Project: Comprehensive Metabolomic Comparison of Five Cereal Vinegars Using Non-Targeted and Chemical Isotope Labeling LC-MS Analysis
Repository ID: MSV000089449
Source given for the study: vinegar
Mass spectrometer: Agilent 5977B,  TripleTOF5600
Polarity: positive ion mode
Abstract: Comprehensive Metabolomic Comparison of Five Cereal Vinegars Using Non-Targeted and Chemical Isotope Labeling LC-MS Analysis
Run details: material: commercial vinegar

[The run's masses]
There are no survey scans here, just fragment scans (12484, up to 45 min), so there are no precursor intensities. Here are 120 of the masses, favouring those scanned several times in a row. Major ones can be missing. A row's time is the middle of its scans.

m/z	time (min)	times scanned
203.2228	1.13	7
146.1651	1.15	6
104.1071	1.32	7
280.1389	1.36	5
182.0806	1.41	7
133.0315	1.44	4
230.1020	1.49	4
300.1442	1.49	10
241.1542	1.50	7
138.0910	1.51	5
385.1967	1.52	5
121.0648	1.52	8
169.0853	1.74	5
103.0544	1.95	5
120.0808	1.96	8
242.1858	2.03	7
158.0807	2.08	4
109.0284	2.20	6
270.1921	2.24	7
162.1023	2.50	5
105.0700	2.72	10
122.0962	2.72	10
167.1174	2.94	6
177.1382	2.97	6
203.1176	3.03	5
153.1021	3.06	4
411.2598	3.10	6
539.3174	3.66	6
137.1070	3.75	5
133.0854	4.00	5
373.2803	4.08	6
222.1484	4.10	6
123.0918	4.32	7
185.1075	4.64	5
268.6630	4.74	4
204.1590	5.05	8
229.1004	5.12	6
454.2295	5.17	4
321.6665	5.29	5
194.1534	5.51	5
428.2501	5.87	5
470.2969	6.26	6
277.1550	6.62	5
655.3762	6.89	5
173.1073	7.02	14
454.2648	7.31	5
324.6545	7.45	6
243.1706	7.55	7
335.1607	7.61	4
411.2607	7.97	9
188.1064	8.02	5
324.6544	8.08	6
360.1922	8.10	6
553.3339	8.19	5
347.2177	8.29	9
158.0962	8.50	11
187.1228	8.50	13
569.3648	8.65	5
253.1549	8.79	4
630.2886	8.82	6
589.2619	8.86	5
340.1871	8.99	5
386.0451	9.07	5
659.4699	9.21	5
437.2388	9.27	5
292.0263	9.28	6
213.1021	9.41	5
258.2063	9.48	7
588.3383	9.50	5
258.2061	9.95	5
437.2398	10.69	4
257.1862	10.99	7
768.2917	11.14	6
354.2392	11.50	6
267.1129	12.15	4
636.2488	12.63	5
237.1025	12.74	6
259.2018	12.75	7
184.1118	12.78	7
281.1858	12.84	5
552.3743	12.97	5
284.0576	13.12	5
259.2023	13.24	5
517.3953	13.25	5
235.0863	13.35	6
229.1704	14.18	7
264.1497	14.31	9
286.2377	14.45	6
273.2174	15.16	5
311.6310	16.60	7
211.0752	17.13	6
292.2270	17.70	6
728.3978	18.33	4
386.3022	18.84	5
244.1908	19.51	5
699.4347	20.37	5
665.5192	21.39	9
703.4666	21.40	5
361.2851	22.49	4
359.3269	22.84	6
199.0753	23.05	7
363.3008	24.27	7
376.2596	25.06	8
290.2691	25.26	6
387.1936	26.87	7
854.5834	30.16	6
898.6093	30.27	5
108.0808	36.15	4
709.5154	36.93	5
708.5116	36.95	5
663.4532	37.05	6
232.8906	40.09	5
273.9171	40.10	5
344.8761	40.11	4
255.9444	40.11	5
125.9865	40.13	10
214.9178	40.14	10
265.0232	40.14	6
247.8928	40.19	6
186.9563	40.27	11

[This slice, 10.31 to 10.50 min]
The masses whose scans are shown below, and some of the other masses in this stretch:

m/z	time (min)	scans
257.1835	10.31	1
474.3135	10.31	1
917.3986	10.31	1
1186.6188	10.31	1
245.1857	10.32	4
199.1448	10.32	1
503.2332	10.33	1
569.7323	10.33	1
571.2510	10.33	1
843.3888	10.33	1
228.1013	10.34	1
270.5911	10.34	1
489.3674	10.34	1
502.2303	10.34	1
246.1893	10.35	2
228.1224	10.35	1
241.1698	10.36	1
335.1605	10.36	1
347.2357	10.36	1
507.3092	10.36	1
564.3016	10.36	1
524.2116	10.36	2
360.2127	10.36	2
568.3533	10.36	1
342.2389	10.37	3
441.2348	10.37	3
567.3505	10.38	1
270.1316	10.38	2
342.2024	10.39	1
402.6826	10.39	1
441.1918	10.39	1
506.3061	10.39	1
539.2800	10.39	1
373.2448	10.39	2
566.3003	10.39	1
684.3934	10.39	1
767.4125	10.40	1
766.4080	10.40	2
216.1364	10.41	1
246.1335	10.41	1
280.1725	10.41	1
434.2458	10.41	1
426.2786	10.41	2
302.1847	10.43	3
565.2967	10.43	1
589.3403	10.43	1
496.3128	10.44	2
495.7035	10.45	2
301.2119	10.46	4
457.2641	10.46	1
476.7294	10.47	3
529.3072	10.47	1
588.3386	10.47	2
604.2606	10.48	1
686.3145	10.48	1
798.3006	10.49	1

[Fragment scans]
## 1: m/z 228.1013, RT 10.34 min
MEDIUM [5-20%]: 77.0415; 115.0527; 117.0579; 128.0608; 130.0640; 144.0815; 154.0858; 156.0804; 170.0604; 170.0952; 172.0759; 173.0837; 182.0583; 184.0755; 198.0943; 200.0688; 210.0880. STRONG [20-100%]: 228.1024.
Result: Small ions: 156.0804 C11H10N+, 144.0815 C10H10N+. No formula scored well. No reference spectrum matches.

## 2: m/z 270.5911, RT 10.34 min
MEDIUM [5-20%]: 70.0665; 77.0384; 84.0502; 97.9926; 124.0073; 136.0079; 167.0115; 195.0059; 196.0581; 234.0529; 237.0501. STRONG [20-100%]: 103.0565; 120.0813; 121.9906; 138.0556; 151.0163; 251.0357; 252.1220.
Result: No formula scored well. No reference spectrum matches.

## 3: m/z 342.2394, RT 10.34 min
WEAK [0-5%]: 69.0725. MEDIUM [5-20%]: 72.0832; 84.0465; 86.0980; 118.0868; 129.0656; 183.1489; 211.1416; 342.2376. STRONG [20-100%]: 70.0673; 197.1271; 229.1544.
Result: Likely formula C17H31N3O4 ([M+H]+, ion C17H32N3O4+).
Assigned peaks:
- m/z 342.2376 C17H32N3O4+ precursor
- m/z 229.1544 C11H21N2O3+ (loss of C6H11NO)
- m/z 197.1271 C10H17N2O2+ (loss of C7H15NO2)
- m/z 183.1489 C10H19N2O+ (loss of C7H13NO3)
- m/z 129.0656 C5H9N2O2+
- m/z 118.0868 C5H12NO2+
Ranked candidates for C17H31N3O4 [M+H]+:
- diprotin A, CCC(C)C(N)C(=O)N1CCCC1C(=O)NC(C(=O)O)C(C)CC 24%
- none of these 76%

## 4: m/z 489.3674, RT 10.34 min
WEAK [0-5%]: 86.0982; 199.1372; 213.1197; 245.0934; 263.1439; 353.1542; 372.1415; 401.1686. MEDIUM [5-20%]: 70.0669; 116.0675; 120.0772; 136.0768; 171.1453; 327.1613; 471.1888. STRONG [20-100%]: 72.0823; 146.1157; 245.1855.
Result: Ion formula C24H49N4O6+; adduct and structure open. Class: Carboxylic acids and derivatives.
Assigned peaks:
- m/z 263.1439 C19H19O+
- m/z 245.1855 C12H25N2O3+
- m/z 136.0768 C8H10NO+
- m/z 120.0772 C3H10N3O2+

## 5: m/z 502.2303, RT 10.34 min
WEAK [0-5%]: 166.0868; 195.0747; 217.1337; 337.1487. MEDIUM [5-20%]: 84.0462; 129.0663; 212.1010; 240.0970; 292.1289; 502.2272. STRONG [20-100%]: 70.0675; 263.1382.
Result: Likely formula C24H31N5O7 ([M+H]+, ion C24H32N5O7+). Class: Polypeptides.
Assigned peaks:
- m/z 502.2272 C24H32N5O7+ precursor
- m/z 292.1289 C14H18N3O4+
- m/z 263.1382 C14H19N2O3+
- m/z 240.0970 C10H14N3O4+
- m/z 217.1337 C13H17N2O+
- m/z 129.0663 C5H9N2O2+
Ranked candidates for C24H31N5O7 [M+H]+:
- NC(=O)CCC(NC(=O)C1CCC(=O)N1)C(=O)N1CCCC1C(=O)NC(Cc1ccccc1)C(=O)O (in silico) 17%
- none of these 83%

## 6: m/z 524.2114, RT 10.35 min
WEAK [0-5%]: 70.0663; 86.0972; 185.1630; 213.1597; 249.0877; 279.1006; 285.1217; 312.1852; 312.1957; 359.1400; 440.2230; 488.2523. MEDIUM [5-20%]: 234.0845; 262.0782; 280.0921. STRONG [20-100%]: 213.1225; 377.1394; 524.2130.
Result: Elutes with scan 5, and together they fit one molecule, C24H31N5O7, as [M+H]+ there and [M+Na]+ here. The ion is then C24H31N5NaO7+.
Assigned peaks:
- m/z 524.2130 C24H31N5NaO7+ precursor
- m/z 359.1400 C22H19N2O3+
- m/z 213.1597 C11H21N2O2+
- m/z 86.0972 C5H12N+
- m/z 70.0663 C4H8N+
Ranked candidates for C24H31N5O7 [M+Na]+:
- NC(=O)CCC(NC(=O)C1CCC(=O)N1)C(=O)N1CCCC1C(=O)NC(Cc1ccccc1)C(=O)O (in silico) 11%
- none of these 89%

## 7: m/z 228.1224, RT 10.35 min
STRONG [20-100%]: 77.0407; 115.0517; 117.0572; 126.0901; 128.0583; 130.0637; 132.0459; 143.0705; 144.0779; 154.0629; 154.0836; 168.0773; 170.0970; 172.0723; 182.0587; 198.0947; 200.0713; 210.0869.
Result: Best ion formula, uncertain: C11H18NO4+.

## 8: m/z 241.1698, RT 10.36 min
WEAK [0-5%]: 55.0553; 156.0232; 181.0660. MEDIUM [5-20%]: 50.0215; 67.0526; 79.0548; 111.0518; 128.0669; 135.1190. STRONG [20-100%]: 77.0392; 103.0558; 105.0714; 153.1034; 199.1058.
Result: Small ions: 79.0548 C6H7+, 77.0392 C6H5+. No formula scored well. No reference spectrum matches.

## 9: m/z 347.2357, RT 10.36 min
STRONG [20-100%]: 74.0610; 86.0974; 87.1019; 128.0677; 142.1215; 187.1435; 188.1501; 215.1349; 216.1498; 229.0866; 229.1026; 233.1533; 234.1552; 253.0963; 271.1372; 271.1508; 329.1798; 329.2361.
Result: Small ions: 86.0974 C5H12N+, 74.0610 C3H8NO+. No formula scored well. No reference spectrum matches.

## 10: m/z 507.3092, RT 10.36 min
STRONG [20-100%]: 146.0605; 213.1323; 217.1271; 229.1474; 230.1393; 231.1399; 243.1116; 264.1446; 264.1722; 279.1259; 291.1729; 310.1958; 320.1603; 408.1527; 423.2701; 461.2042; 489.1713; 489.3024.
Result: Ranked ion formulas (unconfirmed): C24H47N2O7S+, score 0.11. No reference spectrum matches.

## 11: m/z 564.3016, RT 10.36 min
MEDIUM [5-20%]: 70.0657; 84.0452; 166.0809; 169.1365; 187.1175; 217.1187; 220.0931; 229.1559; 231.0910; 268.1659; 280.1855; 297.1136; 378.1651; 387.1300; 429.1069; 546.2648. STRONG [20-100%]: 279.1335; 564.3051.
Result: Small ions: 84.0452 C4H6NO+, 70.0657 C4H8N+. No formula scored well. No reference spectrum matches.

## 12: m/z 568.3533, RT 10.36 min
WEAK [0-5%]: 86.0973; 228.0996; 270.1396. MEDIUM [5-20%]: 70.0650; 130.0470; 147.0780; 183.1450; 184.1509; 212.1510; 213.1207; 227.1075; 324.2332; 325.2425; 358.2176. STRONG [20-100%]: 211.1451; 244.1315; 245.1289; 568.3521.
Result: Likely formula C27H46N6O7 ([M+H]+, ion C27H47N6O7+). What was isolated is the M+1 isotope of that ion.

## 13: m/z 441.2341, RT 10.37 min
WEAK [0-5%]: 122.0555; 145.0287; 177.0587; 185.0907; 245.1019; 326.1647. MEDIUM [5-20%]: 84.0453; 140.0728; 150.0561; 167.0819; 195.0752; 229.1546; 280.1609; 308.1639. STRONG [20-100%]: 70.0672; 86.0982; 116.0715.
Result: Likely formula C20H32N4O7 ([M+H]+, ion C20H33N4O7+).
Assigned peaks:
- m/z 229.1546 C11H21N2O3+
- m/z 195.0752 C9H11N2O3+
- m/z 167.0819 C8H11N2O2+
- m/z 150.0561 C8H8NO2+
- m/z 145.0287 C9H5O2+
- m/z 116.0715 C5H10NO2+
- m/z 84.0453 C4H6NO+
Ranked candidates for C20H32N4O7 [M+H]+:
- CCC(C)C(NC(=O)C(NC(=O)C1CCC(=O)N1)C(C)O)C(=O)N1CCCC1C(=O)O (in silico) 5%
- CC(C)CC(NC(=O)C(NC(=O)C1CCC(=O)N1)C(C)O)C(=O)N1CCCC1C(=O)O (in silico) 5%
- none of these 90%

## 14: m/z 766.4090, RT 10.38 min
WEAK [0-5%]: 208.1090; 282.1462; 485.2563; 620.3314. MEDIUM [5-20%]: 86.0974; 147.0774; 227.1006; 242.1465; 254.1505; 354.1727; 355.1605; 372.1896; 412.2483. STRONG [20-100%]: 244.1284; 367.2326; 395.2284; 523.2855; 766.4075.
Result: Likely formula C34H55N9O11 ([M+H]+, ion C34H56N9O11+). Class: Polypeptides.
Assigned peaks:
- m/z 766.4075 C34H56N9O11+ precursor
- m/z 254.1505 C12H20N3O3+
- m/z 147.0774 C5H11N2O3+
- m/z 86.0974 C5H12N+

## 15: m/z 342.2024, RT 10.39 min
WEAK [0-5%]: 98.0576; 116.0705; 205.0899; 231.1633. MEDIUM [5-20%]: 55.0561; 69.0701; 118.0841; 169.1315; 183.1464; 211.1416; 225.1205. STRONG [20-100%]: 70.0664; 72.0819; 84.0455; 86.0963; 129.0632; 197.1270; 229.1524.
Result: Likely formula C16H27N3O5 ([M+H]+, ion C16H28N3O5+).
Assigned peaks:
- m/z 197.1270 C10H17N2O2+ (loss of C6H11NO3)
- m/z 86.0963 C5H12N+
- m/z 84.0455 C4H6NO+
- m/z 72.0819 C4H10N+
- m/z 70.0664 C4H8N+
- m/z 69.0701 C5H9+

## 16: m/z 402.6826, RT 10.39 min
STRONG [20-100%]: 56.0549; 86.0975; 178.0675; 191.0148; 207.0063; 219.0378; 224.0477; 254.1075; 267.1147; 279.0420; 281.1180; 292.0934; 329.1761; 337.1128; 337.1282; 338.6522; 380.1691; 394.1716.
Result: Small ions: 86.0975 C5H12N+. No formula scored well. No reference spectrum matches.

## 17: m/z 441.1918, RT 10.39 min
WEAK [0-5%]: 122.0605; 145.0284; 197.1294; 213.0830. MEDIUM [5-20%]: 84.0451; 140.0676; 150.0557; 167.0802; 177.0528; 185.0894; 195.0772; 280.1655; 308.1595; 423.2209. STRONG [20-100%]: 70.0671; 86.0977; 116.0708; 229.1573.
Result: Small ions: 116.0708 C5H10NO2+, 86.0977 C5H12N+, 84.0451 C4H6NO+. No formula scored well. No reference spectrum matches.

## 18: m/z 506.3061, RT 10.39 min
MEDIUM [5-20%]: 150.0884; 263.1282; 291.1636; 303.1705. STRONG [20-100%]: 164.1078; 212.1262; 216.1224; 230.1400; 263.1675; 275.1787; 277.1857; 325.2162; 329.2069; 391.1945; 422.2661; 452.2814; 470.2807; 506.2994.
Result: Small ions: 164.1078 C10H14NO+. No formula scored well. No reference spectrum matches.

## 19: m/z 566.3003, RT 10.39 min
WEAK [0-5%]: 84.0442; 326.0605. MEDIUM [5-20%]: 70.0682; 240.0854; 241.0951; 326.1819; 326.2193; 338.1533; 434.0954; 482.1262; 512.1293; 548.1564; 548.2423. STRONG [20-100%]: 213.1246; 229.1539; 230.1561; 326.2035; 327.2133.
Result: Best ion formula, uncertain: C35H40N3O4+.
Assigned peaks:
- m/z 338.1533 C24H20NO+
- m/z 327.2133 C25H27+
- m/z 326.2193 C17H30N2O4+•
- m/z 326.2035 C25H26+•
- m/z 229.1539 C11H21N2O3+
- m/z 213.1246 C10H17N2O3+
- m/z 84.0442 C4H6NO+
Ranked candidates for C35H39N3O4 [M+H]+:
- CCC1CN2CCC1CC2C(OC(=O)NC(c1ccccc1)C(O)c1ccccc1)c1ccnc2ccc(OC)cc12 13%
- none of these 87%

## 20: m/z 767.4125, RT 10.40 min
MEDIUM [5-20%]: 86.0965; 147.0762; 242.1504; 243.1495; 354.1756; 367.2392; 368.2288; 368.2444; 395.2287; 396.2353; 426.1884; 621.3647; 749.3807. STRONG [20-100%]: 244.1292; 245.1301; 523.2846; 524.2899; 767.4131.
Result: Likely formula C34H55N9O11 ([M+H]+, ion C34H56N9O11+). Class: Polypeptides. What was isolated is the M+1 isotope of that ion.

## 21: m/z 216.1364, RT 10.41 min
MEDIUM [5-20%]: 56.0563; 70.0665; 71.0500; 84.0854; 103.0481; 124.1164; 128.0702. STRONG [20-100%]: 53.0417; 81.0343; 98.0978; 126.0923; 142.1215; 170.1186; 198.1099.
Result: Small ions: 170.1186 C9H16NO2+, 126.0923 C7H12NO+, 81.0343 C5H5O+, 71.0500 C4H7O+. No formula scored well. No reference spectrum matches.

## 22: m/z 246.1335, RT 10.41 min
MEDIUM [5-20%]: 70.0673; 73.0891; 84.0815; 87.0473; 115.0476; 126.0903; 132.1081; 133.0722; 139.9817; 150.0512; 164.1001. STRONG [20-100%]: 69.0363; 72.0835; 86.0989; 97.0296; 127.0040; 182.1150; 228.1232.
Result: Best ion formula, uncertain: C11H20NO5+.

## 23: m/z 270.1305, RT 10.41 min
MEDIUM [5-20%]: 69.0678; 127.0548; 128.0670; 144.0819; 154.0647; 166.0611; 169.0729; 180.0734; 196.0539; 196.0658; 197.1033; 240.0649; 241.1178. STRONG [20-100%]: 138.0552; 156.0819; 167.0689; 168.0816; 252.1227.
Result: Small ions: 156.0819 C11H10N+, 144.0819 C10H10N+, 127.0548 C10H7+. No formula scored well. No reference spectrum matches.

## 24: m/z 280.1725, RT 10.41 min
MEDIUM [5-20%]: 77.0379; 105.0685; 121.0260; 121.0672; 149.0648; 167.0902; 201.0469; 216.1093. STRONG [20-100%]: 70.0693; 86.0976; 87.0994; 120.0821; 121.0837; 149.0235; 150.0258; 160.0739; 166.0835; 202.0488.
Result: Small ions: 86.0976 C5H12N+. No formula scored well. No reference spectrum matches.

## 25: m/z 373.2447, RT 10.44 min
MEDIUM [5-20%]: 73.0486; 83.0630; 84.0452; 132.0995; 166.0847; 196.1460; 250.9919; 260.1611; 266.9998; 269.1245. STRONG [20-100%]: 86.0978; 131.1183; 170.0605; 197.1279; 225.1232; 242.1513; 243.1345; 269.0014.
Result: Best ion formula, uncertain: C17H33N4O5+.
Assigned peaks:
- m/z 260.1611 C11H22N3O4+ (loss of C6H11NO)
- m/z 243.1345 C11H19N2O4+ (loss of C6H14N2O)
- m/z 225.1232 C11H17N2O3+ (loss of C6H16N2O2)
- m/z 197.1279 C10H17N2O2+ (loss of C7H16N2O3)
- m/z 170.0605 C11H8NO+
- m/z 131.1183 C6H15N2O+
- m/z 84.0452 C4H6NO+
Ranked candidates for C17H32N4O5 [M+H]+:
- Ile-Gln-Ile, CCC(C)C(N)C(=O)NC(CCC(N)=O)C(=O)NC(C(=O)O)C(C)CC 13%
- Leu-Gln-Leu, CC(C)CC(N)C(=O)NC(CCC(N)=O)C(=O)NC(CC(C)C)C(=O)O 8%
- Ile-Gln-Leu, CCC(C)C(N)C(=O)NC(CCC(N)=O)C(=O)NC(CC(C)C)C(=O)O 8%
- Leu-Gln-Ile, CCC(C)C(NC(=O)C(CCC(N)=O)NC(=O)C(N)CC(C)C)C(=O)O 7%
- Gln-Ile-Ile, CCC(C)C(NC(=O)C(NC(=O)C(N)CCC(N)=O)C(C)CC)C(=O)O 4%
- none of these 60%

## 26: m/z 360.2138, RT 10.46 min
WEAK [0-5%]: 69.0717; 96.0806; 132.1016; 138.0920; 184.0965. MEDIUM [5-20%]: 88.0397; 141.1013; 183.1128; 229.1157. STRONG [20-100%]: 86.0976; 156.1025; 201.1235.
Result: Likely formula C16H29N3O6 ([M+H]+, ion C16H30N3O6+).
Assigned peaks:
- m/z 201.1235 C9H17N2O3+ (loss of C7H13NO3)
- m/z 184.0965 C9H14NO3+ (loss of C7H16N2O3)
- m/z 183.1128 C9H15N2O2+ (loss of C7H15NO4)
- m/z 156.1025 C8H14NO2+
- m/z 141.1013 C7H13N2O+
- m/z 138.0920 C8H12NO+
- m/z 132.1016 C6H14NO2+
- m/z 96.0806 C6H10N+
- m/z 88.0397 C3H6NO2+
- m/z 86.0976 C5H12N+
Ranked candidates for C16H29N3O6 [M+H]+:
- Ile-Asp-Ile, CCC(C)C(N)C(=O)NC(CC(=O)O)C(=O)NC(C(=O)O)C(C)CC 13%
- Leu-Asp-Ile, CCC(C)C(NC(=O)C(CC(=O)O)NC(=O)C(N)CC(C)C)C(=O)O 8%
- Ile-Asp-Leu, CCC(C)C(N)C(=O)NC(CC(=O)O)C(=O)NC(CC(C)C)C(=O)O 6%
- Leu-Asp-Leu, CC(C)CC(N)C(=O)NC(CC(=O)O)C(=O)NC(CC(C)C)C(=O)O 6%
- none of these 67%

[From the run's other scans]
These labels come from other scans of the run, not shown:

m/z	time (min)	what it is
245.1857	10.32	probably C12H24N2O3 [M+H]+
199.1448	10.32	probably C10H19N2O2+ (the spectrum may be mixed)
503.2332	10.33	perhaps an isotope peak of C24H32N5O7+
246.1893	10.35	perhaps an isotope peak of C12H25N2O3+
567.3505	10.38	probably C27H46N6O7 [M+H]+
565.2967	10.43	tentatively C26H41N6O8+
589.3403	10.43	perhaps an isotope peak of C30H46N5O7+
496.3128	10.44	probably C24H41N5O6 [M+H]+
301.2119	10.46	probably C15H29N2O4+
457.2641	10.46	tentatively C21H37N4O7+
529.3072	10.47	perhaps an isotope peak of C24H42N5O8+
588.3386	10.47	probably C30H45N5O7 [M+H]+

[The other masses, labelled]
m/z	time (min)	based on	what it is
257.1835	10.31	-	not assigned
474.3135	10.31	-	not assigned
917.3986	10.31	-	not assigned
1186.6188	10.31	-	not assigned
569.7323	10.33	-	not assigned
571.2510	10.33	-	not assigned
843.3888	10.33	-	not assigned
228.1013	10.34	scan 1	not assigned
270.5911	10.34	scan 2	not assigned
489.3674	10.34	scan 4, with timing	probably [2M+H]+ of the molecule that gives 245.1857 (C12H24N2O3)
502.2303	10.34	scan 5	probably C24H31N5O7 [M+H]+
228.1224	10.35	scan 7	tentatively C11H18NO4+
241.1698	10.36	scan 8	not assigned
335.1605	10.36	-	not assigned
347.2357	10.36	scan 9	not assigned
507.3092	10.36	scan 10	not assigned
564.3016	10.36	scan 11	not assigned
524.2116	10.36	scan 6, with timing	probably [M+Na]+ of the molecule that gives 502.2303 (C24H31N5O7)
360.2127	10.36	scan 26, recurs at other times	probably C16H29N3O6 [M+H]+ (perhaps background, or a peak's tail)
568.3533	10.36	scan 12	perhaps an isotope peak of C27H47N6O7+
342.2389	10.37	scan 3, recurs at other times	probably C17H31N3O4 [M+H]+ (perhaps background, or a peak's tail)
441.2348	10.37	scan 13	probably C20H32N4O7 [M+H]+
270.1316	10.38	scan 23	not assigned
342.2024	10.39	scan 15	probably C16H27N3O5 [M+H]+
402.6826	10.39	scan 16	not assigned
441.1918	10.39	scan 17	not assigned
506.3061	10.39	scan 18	not assigned
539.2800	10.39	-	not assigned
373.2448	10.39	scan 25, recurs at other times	tentatively C17H33N4O5+ (perhaps background, or a peak's tail)
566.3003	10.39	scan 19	tentatively C35H40N3O4+
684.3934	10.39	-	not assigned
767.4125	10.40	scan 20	perhaps an isotope peak of C34H56N9O11+
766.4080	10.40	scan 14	probably C34H55N9O11 [M+H]+
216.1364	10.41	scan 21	not assigned
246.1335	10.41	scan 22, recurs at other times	tentatively C11H20NO5+ (perhaps background, or a peak's tail)
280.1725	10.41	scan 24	not assigned
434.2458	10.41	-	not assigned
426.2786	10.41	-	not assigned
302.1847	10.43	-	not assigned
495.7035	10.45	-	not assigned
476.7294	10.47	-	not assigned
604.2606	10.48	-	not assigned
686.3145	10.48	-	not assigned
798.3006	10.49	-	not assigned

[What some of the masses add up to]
- At 10.32 min, 2 masses probably come from one molecule, C12H24N2O3: 245.1857 [M+H]+ and 489.3674 [2M+H]+.
- At 10.34 min, 2 masses probably come from one molecule, C24H31N5O7: 502.2303 [M+H]+ and 524.2116 [M+Na]+.